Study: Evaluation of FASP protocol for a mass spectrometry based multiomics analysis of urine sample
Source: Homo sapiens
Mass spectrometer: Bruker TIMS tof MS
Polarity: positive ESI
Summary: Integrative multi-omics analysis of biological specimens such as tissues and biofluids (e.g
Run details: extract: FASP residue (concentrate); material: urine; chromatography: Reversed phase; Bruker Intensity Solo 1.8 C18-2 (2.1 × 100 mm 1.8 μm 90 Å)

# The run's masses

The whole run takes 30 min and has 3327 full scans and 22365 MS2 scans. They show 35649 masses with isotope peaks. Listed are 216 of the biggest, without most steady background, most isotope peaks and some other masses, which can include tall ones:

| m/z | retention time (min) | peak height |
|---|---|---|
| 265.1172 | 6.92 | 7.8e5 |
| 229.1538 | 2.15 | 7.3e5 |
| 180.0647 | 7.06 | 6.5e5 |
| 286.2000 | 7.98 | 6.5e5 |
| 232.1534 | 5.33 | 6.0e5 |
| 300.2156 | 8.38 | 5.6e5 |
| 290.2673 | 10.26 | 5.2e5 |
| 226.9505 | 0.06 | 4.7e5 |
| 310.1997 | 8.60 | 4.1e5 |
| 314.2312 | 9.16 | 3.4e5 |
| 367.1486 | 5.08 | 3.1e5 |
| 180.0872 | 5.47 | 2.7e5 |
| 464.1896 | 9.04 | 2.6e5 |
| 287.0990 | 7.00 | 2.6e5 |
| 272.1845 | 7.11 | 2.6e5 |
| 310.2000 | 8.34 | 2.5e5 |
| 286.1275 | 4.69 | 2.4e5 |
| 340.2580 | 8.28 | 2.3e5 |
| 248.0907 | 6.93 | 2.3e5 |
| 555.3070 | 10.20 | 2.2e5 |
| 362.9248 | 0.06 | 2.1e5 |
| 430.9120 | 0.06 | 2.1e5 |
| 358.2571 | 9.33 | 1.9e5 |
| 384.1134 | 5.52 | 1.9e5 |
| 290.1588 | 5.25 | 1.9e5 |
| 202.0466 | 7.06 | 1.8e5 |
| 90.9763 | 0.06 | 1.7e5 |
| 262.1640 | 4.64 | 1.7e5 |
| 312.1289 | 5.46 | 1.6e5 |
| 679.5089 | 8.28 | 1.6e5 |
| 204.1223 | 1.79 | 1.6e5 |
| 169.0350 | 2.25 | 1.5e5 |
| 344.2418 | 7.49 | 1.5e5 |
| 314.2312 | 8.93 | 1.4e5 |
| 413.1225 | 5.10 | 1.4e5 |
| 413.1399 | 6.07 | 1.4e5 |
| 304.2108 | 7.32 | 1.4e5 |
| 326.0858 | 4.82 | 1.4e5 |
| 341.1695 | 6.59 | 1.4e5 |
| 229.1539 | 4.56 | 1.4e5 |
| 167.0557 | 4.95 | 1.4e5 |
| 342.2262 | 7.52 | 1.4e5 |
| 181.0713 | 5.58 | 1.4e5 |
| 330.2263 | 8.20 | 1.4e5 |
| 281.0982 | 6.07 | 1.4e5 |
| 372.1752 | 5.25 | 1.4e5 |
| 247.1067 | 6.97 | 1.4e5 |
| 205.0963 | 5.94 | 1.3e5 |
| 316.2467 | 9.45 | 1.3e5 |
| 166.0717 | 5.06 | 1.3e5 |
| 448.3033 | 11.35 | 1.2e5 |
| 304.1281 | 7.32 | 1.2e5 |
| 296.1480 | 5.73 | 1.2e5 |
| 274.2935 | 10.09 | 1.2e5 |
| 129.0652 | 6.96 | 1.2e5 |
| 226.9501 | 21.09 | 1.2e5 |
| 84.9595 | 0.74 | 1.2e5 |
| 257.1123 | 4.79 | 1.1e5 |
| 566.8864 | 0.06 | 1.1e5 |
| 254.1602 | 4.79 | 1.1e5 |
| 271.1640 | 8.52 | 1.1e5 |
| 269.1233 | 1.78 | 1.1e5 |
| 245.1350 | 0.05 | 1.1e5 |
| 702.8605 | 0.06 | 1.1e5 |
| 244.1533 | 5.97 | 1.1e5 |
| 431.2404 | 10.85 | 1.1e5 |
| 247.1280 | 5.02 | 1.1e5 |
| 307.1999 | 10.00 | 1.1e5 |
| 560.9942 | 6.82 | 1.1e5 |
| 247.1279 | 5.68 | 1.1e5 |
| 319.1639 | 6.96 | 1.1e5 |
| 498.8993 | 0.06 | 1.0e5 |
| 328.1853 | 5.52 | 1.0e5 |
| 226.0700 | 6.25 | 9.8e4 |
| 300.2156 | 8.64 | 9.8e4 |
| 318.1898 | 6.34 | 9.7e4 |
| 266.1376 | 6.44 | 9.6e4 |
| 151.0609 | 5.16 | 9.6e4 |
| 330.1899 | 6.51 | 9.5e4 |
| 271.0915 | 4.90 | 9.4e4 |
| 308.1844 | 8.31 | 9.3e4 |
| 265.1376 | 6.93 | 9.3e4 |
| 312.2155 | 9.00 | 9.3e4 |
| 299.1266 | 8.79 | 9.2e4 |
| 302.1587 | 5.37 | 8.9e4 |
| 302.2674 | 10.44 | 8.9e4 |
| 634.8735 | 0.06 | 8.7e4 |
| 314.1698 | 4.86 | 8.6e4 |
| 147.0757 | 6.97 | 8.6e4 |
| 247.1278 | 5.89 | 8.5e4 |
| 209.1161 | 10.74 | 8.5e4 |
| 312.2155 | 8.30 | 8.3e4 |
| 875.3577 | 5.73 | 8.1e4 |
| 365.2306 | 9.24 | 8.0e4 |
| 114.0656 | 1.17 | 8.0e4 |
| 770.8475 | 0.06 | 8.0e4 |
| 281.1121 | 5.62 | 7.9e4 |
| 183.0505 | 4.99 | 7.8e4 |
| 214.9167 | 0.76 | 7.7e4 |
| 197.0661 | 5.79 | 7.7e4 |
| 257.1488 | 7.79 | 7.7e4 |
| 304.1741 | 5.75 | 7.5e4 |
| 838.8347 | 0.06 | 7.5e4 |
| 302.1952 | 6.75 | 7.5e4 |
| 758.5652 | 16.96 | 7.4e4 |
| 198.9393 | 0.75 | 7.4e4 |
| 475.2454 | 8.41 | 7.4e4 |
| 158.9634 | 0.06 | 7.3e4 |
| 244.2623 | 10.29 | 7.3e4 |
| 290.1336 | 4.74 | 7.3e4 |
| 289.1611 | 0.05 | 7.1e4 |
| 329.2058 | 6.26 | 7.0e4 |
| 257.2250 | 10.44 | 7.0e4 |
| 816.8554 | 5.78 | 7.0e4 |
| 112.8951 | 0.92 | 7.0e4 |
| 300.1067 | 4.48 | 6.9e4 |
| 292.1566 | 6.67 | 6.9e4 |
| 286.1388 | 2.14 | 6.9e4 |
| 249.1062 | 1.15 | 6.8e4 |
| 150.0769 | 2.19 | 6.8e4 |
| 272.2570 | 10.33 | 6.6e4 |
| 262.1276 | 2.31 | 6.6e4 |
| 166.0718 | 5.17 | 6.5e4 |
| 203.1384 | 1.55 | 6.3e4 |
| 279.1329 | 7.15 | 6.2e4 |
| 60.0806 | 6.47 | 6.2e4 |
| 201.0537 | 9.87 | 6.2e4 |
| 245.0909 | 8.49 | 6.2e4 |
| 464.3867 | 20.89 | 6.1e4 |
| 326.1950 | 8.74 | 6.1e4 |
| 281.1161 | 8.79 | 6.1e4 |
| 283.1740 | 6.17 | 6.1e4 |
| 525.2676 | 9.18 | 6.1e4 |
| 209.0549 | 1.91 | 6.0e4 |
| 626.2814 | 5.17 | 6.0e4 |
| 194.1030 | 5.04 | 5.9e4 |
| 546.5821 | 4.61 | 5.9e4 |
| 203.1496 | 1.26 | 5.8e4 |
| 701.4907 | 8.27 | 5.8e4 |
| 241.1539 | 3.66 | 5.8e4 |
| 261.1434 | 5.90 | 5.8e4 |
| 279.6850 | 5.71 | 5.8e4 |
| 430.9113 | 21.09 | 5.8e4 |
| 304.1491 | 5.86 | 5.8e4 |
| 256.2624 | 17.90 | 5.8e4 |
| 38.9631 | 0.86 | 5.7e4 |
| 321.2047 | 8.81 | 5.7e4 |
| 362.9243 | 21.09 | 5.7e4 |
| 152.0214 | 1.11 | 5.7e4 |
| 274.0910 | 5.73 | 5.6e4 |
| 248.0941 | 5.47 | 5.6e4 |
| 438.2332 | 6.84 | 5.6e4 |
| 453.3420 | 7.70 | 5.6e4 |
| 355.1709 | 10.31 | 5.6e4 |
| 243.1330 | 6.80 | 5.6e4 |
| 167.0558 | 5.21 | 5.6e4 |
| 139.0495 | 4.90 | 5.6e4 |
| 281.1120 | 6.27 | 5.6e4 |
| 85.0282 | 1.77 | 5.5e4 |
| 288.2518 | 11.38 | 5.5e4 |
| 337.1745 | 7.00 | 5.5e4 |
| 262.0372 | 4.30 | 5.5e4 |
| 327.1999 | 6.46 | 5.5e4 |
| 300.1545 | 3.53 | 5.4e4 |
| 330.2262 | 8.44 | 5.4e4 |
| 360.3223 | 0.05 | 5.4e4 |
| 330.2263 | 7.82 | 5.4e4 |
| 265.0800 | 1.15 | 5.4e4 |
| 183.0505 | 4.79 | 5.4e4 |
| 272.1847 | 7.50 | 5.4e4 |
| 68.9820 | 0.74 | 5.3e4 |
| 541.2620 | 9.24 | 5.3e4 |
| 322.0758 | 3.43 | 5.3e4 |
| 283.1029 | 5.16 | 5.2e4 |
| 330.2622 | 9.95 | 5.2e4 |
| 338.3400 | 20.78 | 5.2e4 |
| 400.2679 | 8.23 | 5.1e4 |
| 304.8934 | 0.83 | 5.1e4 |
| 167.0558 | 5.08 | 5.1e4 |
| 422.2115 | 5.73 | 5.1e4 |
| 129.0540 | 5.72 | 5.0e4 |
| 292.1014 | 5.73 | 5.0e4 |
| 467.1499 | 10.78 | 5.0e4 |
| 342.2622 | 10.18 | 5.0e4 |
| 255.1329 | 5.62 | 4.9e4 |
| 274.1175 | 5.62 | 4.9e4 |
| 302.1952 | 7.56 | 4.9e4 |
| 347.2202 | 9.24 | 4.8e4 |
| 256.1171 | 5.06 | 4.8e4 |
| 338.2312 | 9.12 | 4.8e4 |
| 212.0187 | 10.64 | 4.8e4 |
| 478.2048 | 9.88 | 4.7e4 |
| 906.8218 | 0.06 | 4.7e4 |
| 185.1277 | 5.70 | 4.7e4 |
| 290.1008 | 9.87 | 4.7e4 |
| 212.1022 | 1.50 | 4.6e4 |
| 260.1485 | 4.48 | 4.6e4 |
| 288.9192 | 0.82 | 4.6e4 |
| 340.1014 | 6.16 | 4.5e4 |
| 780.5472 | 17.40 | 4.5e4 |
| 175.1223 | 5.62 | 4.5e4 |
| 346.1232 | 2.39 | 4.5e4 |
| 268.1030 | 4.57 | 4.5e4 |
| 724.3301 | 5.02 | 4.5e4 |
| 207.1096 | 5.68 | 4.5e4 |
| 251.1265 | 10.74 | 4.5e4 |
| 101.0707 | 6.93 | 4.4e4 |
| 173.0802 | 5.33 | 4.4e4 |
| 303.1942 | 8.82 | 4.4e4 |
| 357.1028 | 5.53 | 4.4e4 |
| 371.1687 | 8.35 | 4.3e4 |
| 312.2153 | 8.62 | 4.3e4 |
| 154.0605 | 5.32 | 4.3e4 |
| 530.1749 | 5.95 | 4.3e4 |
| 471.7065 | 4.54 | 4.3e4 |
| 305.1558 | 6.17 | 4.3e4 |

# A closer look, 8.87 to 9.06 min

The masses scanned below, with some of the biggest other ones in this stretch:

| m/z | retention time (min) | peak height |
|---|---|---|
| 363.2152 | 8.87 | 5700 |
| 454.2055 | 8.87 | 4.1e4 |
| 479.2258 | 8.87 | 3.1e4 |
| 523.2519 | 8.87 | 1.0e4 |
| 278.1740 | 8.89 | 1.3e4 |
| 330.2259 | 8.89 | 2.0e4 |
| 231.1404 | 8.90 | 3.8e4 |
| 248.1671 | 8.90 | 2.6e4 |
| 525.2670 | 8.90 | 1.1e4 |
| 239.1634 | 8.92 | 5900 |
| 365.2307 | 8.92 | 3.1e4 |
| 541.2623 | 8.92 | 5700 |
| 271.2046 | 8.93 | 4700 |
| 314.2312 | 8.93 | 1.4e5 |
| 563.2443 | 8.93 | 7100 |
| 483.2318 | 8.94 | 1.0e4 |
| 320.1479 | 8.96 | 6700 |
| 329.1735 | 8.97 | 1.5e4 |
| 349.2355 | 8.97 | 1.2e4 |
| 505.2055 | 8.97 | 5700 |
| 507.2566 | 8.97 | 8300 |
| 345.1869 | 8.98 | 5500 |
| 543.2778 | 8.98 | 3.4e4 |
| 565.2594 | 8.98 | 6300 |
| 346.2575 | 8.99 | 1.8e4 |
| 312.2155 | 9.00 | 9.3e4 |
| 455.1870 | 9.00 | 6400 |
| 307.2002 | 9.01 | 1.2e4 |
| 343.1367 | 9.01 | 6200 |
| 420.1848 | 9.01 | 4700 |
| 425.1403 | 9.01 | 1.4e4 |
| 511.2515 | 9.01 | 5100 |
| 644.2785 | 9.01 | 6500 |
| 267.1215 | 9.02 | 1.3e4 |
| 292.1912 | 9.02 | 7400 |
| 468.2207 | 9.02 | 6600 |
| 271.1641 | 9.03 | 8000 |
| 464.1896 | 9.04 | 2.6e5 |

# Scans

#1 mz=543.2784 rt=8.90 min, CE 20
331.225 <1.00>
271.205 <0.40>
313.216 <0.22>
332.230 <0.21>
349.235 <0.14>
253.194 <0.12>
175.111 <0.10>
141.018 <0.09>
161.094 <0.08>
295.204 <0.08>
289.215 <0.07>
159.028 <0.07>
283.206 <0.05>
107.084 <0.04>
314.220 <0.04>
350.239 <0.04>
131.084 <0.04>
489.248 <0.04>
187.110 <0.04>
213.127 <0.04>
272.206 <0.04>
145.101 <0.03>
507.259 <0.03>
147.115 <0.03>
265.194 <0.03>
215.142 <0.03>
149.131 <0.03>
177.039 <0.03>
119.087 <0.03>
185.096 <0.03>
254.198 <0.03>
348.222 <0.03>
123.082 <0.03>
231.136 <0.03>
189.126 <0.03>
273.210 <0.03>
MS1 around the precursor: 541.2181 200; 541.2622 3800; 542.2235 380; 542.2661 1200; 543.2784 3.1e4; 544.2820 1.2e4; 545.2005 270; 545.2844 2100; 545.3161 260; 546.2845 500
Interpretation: C27H43O11+; most likely C27H42O11 as [M+H]+. No structure assigned. Likely class: Steroids and steroid derivatives.
Possible structures for C27H42O11 [M+H]+ (probability): CC12CCC(OC3OC(C(=O)O)C(O)C(O)C3O)CC1CCC1C2C(=O)CC2(C)C1CCC2(O)C(O)CO: 0.16 | Cortolone-3-glucuronide, CC12CC(OC3OC(C(=O)O)C(O)C(O)C3O)CCC1CCC1C2C(=O)CC2(C)C1CCC2(O)C(O)CO: 0.07 | CC12CCC(O)CC1CCC1C2C(O)CC2(C)C1CCC2(O)C(=O)COC1OC(C(=O)O)C(O)C(O)C1O: 0.04 | something else: 0.73
Peaks: 349.235 C21H33O4+ (C6H10O7 lost) | 331.225 C21H31O3+ | 313.216 C21H29O2+ | 295.204 C21H27O+ | 289.215 C19H29O2+ | 271.205 C19H27O+ | 253.194 C19H25+ | 175.111 C12H15O+ | 159.028 C6H7O5+ | 141.018 C6H5O4+ | 107.084 C8H11+

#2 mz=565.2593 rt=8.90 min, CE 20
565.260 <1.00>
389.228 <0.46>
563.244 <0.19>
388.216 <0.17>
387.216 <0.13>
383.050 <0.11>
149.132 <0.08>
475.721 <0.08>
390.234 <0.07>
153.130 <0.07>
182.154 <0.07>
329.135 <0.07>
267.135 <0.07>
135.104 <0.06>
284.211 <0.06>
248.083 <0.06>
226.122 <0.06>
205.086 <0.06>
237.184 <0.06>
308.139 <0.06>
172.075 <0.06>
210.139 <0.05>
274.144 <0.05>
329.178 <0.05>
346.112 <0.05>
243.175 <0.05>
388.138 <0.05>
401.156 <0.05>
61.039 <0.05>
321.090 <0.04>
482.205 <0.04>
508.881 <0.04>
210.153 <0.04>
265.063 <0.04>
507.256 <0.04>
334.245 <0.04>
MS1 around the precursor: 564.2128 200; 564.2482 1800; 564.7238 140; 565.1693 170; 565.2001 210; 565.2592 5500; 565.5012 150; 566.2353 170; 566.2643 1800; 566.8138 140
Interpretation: Comes out with scan 1, and the two masses fit one molecule, C27H42O11, as [M+H]+ there and [M+Na]+ here. The ion is then C27H42NaO11+.

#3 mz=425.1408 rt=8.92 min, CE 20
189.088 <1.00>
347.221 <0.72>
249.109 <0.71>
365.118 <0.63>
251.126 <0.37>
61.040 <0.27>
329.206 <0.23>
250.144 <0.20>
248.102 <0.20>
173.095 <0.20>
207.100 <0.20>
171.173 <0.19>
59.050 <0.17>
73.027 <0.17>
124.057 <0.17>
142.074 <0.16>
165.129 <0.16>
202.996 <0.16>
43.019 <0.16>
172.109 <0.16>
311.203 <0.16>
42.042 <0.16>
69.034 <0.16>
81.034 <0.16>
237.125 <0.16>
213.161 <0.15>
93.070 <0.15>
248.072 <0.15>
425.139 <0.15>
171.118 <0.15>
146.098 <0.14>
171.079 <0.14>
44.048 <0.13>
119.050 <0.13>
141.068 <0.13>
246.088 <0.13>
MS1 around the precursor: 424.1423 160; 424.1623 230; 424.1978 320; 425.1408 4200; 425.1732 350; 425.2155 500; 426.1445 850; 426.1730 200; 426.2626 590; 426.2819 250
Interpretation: Best ion formula, uncertain: C18H26NaO10+. This scan alone may not settle the call.
Peaks: 425.139 C18H26NaO10+ precursor | 365.118 C16H22NaO8+ (C2H4O2 lost) | 251.126 C14H19O4+ (C4H7NaO6 lost) | 249.109 C12H18NaO4+ (C6H8O6 lost) | 248.102 C12H17NaO4+• | 207.100 C12H15O3+ | 189.088 C10H14NaO2+ | 173.095 C12H13O+ | 171.173 C11H23O+ | 171.079 C12H11O+ | 119.050 C8H7O+ | 93.070 C7H9+ | 81.034 C5H5O+ | 69.034 C4H5O+ | 59.050 C3H7O+ | 43.019 C2H3O+

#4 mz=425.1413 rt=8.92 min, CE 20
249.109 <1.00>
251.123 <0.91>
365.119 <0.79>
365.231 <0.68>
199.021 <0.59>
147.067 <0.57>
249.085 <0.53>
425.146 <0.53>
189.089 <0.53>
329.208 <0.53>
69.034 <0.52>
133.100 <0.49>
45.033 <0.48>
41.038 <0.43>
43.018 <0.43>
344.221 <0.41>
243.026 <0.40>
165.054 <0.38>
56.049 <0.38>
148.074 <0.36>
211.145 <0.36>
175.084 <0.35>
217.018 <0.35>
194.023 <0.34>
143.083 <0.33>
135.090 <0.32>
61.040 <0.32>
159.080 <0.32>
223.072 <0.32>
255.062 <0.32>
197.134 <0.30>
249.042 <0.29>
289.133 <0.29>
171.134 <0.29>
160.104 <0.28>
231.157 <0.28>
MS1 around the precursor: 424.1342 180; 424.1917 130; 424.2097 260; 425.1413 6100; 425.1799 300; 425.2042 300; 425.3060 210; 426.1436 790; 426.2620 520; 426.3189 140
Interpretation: Low-mass fragments fit 133.100 C10H13+, 69.034 C4H5O+, 56.049 C3H6N+, 45.033 C2H5O+, 43.018 C2H3O+, 41.038 C3H5+. Formula: undetermined. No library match.

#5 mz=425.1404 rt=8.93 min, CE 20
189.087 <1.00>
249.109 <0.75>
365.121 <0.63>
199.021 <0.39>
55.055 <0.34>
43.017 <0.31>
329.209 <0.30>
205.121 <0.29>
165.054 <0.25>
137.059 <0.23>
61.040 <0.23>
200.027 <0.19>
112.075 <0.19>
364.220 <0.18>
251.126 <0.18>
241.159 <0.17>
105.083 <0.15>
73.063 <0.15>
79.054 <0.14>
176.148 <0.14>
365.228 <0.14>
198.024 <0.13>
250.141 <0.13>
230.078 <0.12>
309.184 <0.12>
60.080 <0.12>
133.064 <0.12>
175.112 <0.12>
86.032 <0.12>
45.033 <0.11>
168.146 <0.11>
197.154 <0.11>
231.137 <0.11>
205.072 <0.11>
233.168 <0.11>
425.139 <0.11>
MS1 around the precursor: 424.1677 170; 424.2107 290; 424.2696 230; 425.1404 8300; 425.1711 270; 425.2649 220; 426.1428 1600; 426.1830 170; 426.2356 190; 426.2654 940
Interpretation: Best ion formula, uncertain: C18H26NaO10+.
Peaks: 425.139 C18H26NaO10+ precursor | 249.109 C12H18NaO4+ (C6H8O6 lost) | 231.137 C15H19O2+ (C3H7NaO8 lost) | 230.078 C10H14O6+• | 205.121 C13H17O2+ | 199.021 C6H8NaO6+ | 189.087 C10H14NaO2+ | 175.112 C12H15O+ | 165.054 C9H9O3+ | 137.059 C8H9O2+ | 133.064 C9H9O+ | 79.054 C6H7+ | 45.033 C2H5O+ | 43.017 C2H3O+

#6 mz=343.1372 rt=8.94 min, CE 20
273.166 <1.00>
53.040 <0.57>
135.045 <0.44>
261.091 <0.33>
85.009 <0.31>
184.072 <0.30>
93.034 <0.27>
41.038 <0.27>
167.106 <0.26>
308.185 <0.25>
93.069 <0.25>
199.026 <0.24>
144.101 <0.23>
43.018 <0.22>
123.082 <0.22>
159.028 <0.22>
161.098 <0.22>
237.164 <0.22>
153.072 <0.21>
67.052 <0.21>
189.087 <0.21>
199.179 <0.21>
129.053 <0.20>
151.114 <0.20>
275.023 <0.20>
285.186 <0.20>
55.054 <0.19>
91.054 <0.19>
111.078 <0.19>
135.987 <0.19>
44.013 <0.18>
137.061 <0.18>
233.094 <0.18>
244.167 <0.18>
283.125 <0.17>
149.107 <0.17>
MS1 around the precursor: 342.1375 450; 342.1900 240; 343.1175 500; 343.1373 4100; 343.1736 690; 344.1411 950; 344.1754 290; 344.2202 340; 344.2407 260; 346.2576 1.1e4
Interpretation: Best ion formula, uncertain: C16H23O8+. This scan alone may not settle the call. Much of the strong signal is not assigned to this ion.

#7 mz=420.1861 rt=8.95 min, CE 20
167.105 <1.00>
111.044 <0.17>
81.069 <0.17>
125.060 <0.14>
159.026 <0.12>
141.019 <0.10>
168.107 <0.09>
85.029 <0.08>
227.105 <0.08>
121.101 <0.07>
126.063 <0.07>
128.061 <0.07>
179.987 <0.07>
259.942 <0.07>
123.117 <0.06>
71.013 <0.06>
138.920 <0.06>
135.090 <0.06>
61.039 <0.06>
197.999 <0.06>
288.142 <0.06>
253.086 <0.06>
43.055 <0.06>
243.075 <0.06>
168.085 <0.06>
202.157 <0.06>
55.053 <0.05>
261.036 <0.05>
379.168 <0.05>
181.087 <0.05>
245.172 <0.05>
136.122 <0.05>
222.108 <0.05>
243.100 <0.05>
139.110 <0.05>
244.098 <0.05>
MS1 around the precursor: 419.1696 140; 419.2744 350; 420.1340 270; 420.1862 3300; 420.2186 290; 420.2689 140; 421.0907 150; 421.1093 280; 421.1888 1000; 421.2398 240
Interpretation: Best ion formula, uncertain: C18H30NO10+. This scan alone may not settle the call.
Peaks: 288.142 C13H22NO6+ (C5H8O4 lost) | 243.100 C15H15O3+ | 227.105 C15H15O2+ | 167.105 C10H15O2+ | 141.019 C6H5O4+ | 123.117 C9H15+ | 121.101 C9H13+ | 111.044 C6H7O2+ | 81.069 C6H9+ | 71.013 C3H3O2+ | 43.055 C3H7+

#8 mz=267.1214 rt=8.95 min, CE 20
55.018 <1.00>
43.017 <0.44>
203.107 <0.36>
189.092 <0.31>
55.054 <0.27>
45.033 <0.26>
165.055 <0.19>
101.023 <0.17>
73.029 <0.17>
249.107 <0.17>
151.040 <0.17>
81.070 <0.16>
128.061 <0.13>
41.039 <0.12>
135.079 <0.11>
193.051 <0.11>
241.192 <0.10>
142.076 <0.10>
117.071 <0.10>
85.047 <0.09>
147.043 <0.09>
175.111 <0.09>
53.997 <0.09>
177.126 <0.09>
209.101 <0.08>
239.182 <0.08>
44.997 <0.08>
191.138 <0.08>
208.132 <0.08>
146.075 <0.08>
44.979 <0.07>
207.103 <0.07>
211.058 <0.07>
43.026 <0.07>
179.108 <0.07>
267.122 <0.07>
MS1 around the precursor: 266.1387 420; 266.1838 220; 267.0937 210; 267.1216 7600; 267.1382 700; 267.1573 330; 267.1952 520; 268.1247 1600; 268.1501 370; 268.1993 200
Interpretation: Best ion formula, uncertain: C14H19O5+.
Peaks: 267.122 C14H19O5+ precursor | 177.126 C12H17O+ (C2H2O4 lost) | 175.111 C12H15O+ (C2H4O4 lost) | 147.043 C9H7O2+ (C5H12O3 lost) | 135.079 C9H11O+ (C5H8O4 lost) | 128.061 C10H8+• | 101.023 C4H5O3+ (C10H14O2 lost) | 81.070 C6H9+ (C8H10O5 lost) | 73.029 C3H5O2+ (C11H14O3 lost) | 55.054 C4H7+ | 55.018 C3H3O+ | 45.033 C2H5O+ | 44.997 CHO2+ | 43.017 C2H3O+ | 41.039 C3H5+

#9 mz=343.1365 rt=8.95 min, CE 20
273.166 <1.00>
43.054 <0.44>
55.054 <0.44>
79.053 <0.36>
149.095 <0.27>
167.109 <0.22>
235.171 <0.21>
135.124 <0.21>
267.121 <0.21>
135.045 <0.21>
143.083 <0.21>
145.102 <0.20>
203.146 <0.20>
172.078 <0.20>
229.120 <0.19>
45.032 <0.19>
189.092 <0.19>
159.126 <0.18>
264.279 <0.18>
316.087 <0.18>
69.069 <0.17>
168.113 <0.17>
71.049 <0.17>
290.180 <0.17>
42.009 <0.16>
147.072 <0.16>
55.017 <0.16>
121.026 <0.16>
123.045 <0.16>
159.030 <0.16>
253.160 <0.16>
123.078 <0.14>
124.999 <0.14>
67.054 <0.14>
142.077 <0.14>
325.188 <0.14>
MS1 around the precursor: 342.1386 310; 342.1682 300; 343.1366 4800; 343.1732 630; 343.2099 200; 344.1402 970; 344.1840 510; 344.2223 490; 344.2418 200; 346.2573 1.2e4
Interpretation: Best ion formula, uncertain: C16H23O8+. This scan alone may not settle the call. Much of the strong signal is not assigned to this ion.

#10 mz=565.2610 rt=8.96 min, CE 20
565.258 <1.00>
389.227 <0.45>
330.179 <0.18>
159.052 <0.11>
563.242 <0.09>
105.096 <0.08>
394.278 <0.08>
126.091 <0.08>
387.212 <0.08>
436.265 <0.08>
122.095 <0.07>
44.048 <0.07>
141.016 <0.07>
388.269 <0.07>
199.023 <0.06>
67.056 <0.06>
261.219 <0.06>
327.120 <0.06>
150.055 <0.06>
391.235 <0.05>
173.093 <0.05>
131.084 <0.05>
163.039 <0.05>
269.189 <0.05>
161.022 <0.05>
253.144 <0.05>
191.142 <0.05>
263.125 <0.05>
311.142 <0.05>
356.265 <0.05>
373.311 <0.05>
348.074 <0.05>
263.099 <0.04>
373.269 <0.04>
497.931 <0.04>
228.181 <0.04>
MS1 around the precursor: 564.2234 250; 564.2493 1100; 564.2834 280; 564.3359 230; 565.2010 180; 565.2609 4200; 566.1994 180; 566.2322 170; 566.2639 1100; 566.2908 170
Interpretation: Appears at about the same time as scan 1, and the two masses fit one molecule, C27H42O11, as [M+H]+ there and [M+Na]+ here. So this ion is probably C27H42NaO11+.
Peaks: 565.258 C27H42NaO11+ precursor | 389.227 C21H34NaO5+ (C6H8O6 lost) | 387.212 C21H32NaO5+ (C6H10O6 lost) | 373.269 C22H38NaO3+ (C5H4O8 lost) | 330.179 C18H27NaO4+• | 327.120 C17H20NaO5+ | 269.189 C19H25O+ | 263.125 C13H20NaO4+ | 199.023 C8H7O6+ | 191.142 C13H19O+ | 173.093 C10H14NaO+ | 163.039 C9H7O3+ | 161.022 C9H5O3+ | 141.016 C4H6NaO4+ | 131.084 C10H11+

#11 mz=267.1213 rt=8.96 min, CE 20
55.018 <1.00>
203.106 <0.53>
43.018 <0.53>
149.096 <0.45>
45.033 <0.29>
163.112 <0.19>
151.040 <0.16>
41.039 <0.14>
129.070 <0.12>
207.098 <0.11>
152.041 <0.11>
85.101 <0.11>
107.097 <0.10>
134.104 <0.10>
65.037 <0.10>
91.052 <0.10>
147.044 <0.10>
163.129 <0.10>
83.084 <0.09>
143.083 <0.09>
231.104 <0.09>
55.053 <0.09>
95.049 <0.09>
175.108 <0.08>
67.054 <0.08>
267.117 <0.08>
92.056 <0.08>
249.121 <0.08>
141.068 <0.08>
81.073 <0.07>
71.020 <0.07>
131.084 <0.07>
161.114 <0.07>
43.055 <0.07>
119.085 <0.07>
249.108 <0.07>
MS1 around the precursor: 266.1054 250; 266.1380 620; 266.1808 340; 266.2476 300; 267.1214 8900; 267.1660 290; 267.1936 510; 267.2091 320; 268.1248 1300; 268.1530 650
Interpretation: Ion formula C14H19O5+; adduct and structure open.
Peaks: 203.106 C13H15O2+ (CH2O2 + H2O lost) | 163.112 C11H15O+ (C3H4O4 lost) | 149.096 C10H13O+ (C4H6O4 lost) | 147.044 C9H7O2+ (C5H12O3 lost) | 131.084 C10H11+ (C4H8O5 lost) | 129.070 C10H9+ (C4H10O5 lost) | 119.085 C9H11+ (C5H8O5 lost) | 95.049 C6H7O+ (C8H12O4 lost) | 85.101 C6H13+ (C8H6O5 lost) | 67.054 C5H7+ | 55.053 C4H7+ | 55.018 C3H3O+ | 45.033 C2H5O+ | 43.055 C3H7+ | 43.018 C2H3O+ | 41.039 C3H5+

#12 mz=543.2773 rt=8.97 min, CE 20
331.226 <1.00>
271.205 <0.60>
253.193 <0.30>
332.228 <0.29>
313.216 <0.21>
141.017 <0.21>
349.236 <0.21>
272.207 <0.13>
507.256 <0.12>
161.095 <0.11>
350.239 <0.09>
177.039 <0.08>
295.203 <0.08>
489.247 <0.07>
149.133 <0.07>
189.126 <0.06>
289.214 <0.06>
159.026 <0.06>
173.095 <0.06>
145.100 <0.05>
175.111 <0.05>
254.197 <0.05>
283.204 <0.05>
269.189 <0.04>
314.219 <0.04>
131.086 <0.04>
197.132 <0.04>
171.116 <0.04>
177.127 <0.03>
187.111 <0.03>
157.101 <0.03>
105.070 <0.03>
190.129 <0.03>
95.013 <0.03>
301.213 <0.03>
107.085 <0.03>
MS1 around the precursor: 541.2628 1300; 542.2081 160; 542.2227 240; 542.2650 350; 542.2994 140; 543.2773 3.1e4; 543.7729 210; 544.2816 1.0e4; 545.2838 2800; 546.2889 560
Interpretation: C27H43O11+; most likely C27H42O11 as [M+H]+. No structure assigned. Likely class: Steroids and steroid derivatives.
Possible structures for C27H42O11 [M+H]+ (probability): CC12CCC(OC3OC(C(=O)O)C(O)C(O)C3O)CC1CCC1C2C(=O)CC2(C)C1CCC2(O)C(O)CO: 0.16 | Cortolone-3-glucuronide, CC12CC(OC3OC(C(=O)O)C(O)C(O)C3O)CCC1CCC1C2C(=O)CC2(C)C1CCC2(O)C(O)CO: 0.07 | CC12CCC(O)CC1CCC1C2C(O)CC2(C)C1CCC2(O)C(=O)COC1OC(C(=O)O)C(O)C(O)C1O: 0.04 | something else: 0.73
Peaks: 507.256 C27H39O9+ (2 H2O lost) | 489.247 C27H37O8+ (3 H2O lost) | 349.236 C21H33O4+ (C6H10O7 lost) | 331.226 C21H31O3+ | 313.216 C21H29O2+ | 289.214 C19H29O2+ | 283.204 C20H27O+ | 271.205 C19H27O+ | 269.189 C19H25O+ | 253.193 C19H25+ | 189.126 C13H17O+ | 177.039 C6H9O6+ | 175.111 C12H15O+ | 173.095 C12H13O+ | 161.095 C11H13O+ | 149.133 C11H17+ | 145.100 C11H13+ | 141.017 C6H5O4+

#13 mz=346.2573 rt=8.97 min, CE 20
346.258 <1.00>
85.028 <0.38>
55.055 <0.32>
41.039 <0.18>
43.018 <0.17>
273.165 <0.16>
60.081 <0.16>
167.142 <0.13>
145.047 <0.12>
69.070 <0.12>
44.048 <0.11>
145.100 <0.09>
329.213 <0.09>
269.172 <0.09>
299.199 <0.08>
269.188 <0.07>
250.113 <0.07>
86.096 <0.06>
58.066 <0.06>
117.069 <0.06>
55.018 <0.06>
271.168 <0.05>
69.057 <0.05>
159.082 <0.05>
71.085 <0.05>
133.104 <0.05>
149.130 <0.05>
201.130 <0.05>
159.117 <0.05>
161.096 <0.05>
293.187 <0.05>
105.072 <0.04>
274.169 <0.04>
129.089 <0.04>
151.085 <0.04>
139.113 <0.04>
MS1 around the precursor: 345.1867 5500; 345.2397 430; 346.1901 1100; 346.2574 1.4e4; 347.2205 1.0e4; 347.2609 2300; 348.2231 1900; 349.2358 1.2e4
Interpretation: acylcarnitine; CAR 11:0;O; C18H35NO5; [M+H]+.
Peaks: 346.258 C18H36NO5+ precursor | 167.142 C11H19O+ (C7H17NO4 lost) | 161.096 C11H13O+ | 159.117 C12H15+ | 145.100 C11H13+ | 117.069 C9H9+ | 86.096 C5H12N+ | 85.028 C4H5O2+ | 71.085 C5H11+ | 69.070 C5H9+ | 60.081 C3H10N+ | 58.066 C3H8N+ | 55.055 C4H7+ | 55.018 C3H3O+ | 44.048 C2H6N+ | 43.018 C2H3O+ | 41.039 C3H5+

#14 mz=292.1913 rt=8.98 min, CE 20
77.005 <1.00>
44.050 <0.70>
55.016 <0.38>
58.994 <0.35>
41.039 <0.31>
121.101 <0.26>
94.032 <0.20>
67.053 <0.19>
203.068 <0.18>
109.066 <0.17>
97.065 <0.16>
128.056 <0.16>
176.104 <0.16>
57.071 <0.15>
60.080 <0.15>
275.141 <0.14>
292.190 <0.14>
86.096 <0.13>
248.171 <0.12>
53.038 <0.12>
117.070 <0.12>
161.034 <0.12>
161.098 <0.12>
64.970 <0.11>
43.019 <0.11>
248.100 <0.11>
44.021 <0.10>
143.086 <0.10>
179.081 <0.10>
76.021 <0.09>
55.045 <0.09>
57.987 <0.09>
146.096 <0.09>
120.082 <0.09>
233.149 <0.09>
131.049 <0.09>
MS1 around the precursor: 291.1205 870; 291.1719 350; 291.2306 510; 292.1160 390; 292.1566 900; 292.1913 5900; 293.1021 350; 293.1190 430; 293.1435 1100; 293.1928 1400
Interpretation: Low-mass fragments fit 146.096 C10H12N+, 121.101 C9H13+, 117.070 C9H9+, 86.096 C5H12N+, 60.080 C3H10N+, 53.038 C4H5+, 44.050 C2H6N+. Formula: undetermined. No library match.

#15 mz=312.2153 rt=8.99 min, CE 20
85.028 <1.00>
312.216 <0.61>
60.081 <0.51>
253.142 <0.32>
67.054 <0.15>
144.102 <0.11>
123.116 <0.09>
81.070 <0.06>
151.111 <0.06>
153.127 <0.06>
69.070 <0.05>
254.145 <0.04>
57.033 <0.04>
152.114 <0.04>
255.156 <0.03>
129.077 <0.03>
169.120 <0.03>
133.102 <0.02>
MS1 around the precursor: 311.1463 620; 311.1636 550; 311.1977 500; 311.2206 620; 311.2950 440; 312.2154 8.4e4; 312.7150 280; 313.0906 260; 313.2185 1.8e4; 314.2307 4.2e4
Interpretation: Fragments are those of a acylcarnitine. Mass fits CAR 10:2, C17H29NO4, as [M+H]+. The chain is known only by its carbons and double bonds.
Peaks: 312.216 C17H30NO4+ precursor | 253.142 C14H21O4+ (C3H9N lost) | 153.127 C10H17O+ (C7H13NO3 lost) | 151.111 C10H15O+ (C7H15NO3 lost) | 144.102 C7H14NO2+ (C10H16O2 lost) | 123.116 C9H15+ (C8H15NO4 lost) | 85.028 C4H5O2+ | 81.070 C6H9+ | 69.070 C5H9+ | 67.054 C5H7+ | 60.081 C3H10N+

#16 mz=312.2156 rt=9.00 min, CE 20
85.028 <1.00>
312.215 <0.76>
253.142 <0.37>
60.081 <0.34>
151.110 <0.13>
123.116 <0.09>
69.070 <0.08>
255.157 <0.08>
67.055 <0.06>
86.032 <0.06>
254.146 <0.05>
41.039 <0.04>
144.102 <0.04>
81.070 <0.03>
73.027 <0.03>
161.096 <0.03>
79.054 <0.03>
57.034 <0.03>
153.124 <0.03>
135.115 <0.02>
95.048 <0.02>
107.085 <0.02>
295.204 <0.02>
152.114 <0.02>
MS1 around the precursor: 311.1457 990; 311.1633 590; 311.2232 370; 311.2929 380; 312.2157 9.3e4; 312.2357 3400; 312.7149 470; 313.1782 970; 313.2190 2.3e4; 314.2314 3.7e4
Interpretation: [M+H]+ of CAR 10:2, C17H29NO4 (rule-based lipid annotation). Double-bond position and branching are not determined.
Peaks: 312.215 C17H30NO4+ precursor | 253.142 C14H21O4+ (C3H9N lost) | 144.102 C7H14NO2+ (C10H16O2 lost) | 123.116 C9H15+ (C8H15NO4 lost) | 85.028 C4H5O2+ | 69.070 C5H9+ | 60.081 C3H10N+

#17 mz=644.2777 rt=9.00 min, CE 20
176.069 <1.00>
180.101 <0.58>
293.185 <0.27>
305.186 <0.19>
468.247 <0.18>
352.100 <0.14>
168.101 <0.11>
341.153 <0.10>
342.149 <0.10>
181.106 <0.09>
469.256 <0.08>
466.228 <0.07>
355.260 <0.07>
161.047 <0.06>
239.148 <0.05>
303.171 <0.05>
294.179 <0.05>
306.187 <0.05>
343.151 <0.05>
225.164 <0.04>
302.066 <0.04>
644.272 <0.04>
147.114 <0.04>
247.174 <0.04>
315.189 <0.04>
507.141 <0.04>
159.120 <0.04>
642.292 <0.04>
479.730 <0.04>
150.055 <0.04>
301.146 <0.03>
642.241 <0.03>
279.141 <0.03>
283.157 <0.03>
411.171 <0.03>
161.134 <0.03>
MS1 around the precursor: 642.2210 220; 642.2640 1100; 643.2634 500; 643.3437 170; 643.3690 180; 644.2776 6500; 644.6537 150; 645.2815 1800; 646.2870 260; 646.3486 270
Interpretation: Mass differences fit C6H8O6 to 468.247. Tentative formulas, best first: C32H42N3O11+ 0.12. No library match.

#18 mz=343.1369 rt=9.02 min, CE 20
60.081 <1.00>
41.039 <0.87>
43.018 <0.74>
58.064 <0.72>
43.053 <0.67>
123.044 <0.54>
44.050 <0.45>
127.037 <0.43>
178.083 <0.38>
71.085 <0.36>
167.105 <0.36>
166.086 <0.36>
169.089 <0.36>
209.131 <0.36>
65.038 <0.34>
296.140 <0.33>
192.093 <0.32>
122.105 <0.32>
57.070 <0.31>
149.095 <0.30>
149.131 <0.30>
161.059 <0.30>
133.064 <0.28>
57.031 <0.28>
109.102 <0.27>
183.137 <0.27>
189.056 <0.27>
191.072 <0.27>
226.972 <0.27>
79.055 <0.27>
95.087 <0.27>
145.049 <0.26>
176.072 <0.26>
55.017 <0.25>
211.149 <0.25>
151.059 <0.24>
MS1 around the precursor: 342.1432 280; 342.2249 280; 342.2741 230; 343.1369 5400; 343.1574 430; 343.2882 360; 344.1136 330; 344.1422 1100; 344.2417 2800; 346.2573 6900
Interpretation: Best ion formula, uncertain: C16H23O8+. This scan alone may not settle the call.

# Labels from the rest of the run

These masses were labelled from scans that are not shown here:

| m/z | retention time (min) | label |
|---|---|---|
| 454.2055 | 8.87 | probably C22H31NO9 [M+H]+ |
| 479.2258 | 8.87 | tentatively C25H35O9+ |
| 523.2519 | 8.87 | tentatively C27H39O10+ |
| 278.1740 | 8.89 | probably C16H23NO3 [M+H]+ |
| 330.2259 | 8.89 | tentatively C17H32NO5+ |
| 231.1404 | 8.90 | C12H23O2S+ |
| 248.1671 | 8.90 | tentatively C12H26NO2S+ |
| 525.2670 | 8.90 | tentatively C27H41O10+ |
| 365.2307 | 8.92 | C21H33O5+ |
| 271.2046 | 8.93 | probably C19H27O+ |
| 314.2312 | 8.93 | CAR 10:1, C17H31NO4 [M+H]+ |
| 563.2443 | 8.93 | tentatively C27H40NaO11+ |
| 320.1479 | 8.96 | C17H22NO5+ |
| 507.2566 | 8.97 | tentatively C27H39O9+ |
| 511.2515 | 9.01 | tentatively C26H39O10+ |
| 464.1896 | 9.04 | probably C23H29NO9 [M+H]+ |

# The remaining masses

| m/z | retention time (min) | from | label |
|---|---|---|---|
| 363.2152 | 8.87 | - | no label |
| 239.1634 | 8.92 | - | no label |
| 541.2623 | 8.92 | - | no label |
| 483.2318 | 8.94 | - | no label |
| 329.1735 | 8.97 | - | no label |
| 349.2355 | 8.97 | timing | probably an in-source fragment of the molecule that gives 543.2778 (C27H42O11) |
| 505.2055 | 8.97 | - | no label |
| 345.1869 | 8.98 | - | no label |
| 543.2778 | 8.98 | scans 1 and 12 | probably C27H42O11 [M+H]+ |
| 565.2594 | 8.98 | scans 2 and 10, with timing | probably [M+Na]+ of the molecule that gives 543.2778 (C27H42O11) |
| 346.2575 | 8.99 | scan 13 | CAR 11:0;O, C18H35NO5 [M+H]+ |
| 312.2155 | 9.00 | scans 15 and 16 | CAR 10:2, C17H29NO4 [M+H]+ |
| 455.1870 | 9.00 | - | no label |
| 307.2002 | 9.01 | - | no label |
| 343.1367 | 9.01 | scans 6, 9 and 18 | tentatively C16H23O8+ (the spectrum may be mixed) |
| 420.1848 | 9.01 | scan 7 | tentatively C18H30NO10+ |
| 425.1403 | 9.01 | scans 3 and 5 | tentatively C18H26NaO10+ |
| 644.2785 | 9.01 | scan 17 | no label |
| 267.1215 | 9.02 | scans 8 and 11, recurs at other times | tentatively C14H19O5+ (perhaps background, or a peak's tail) |
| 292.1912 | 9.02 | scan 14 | no label |
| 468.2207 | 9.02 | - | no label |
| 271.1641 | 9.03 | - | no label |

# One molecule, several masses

- At 8.98 min, 3 masses probably come from one molecule, C27H42O11: 543.2778 [M+H]+, 565.2594 [M+Na]+ and 349.2355 fragment.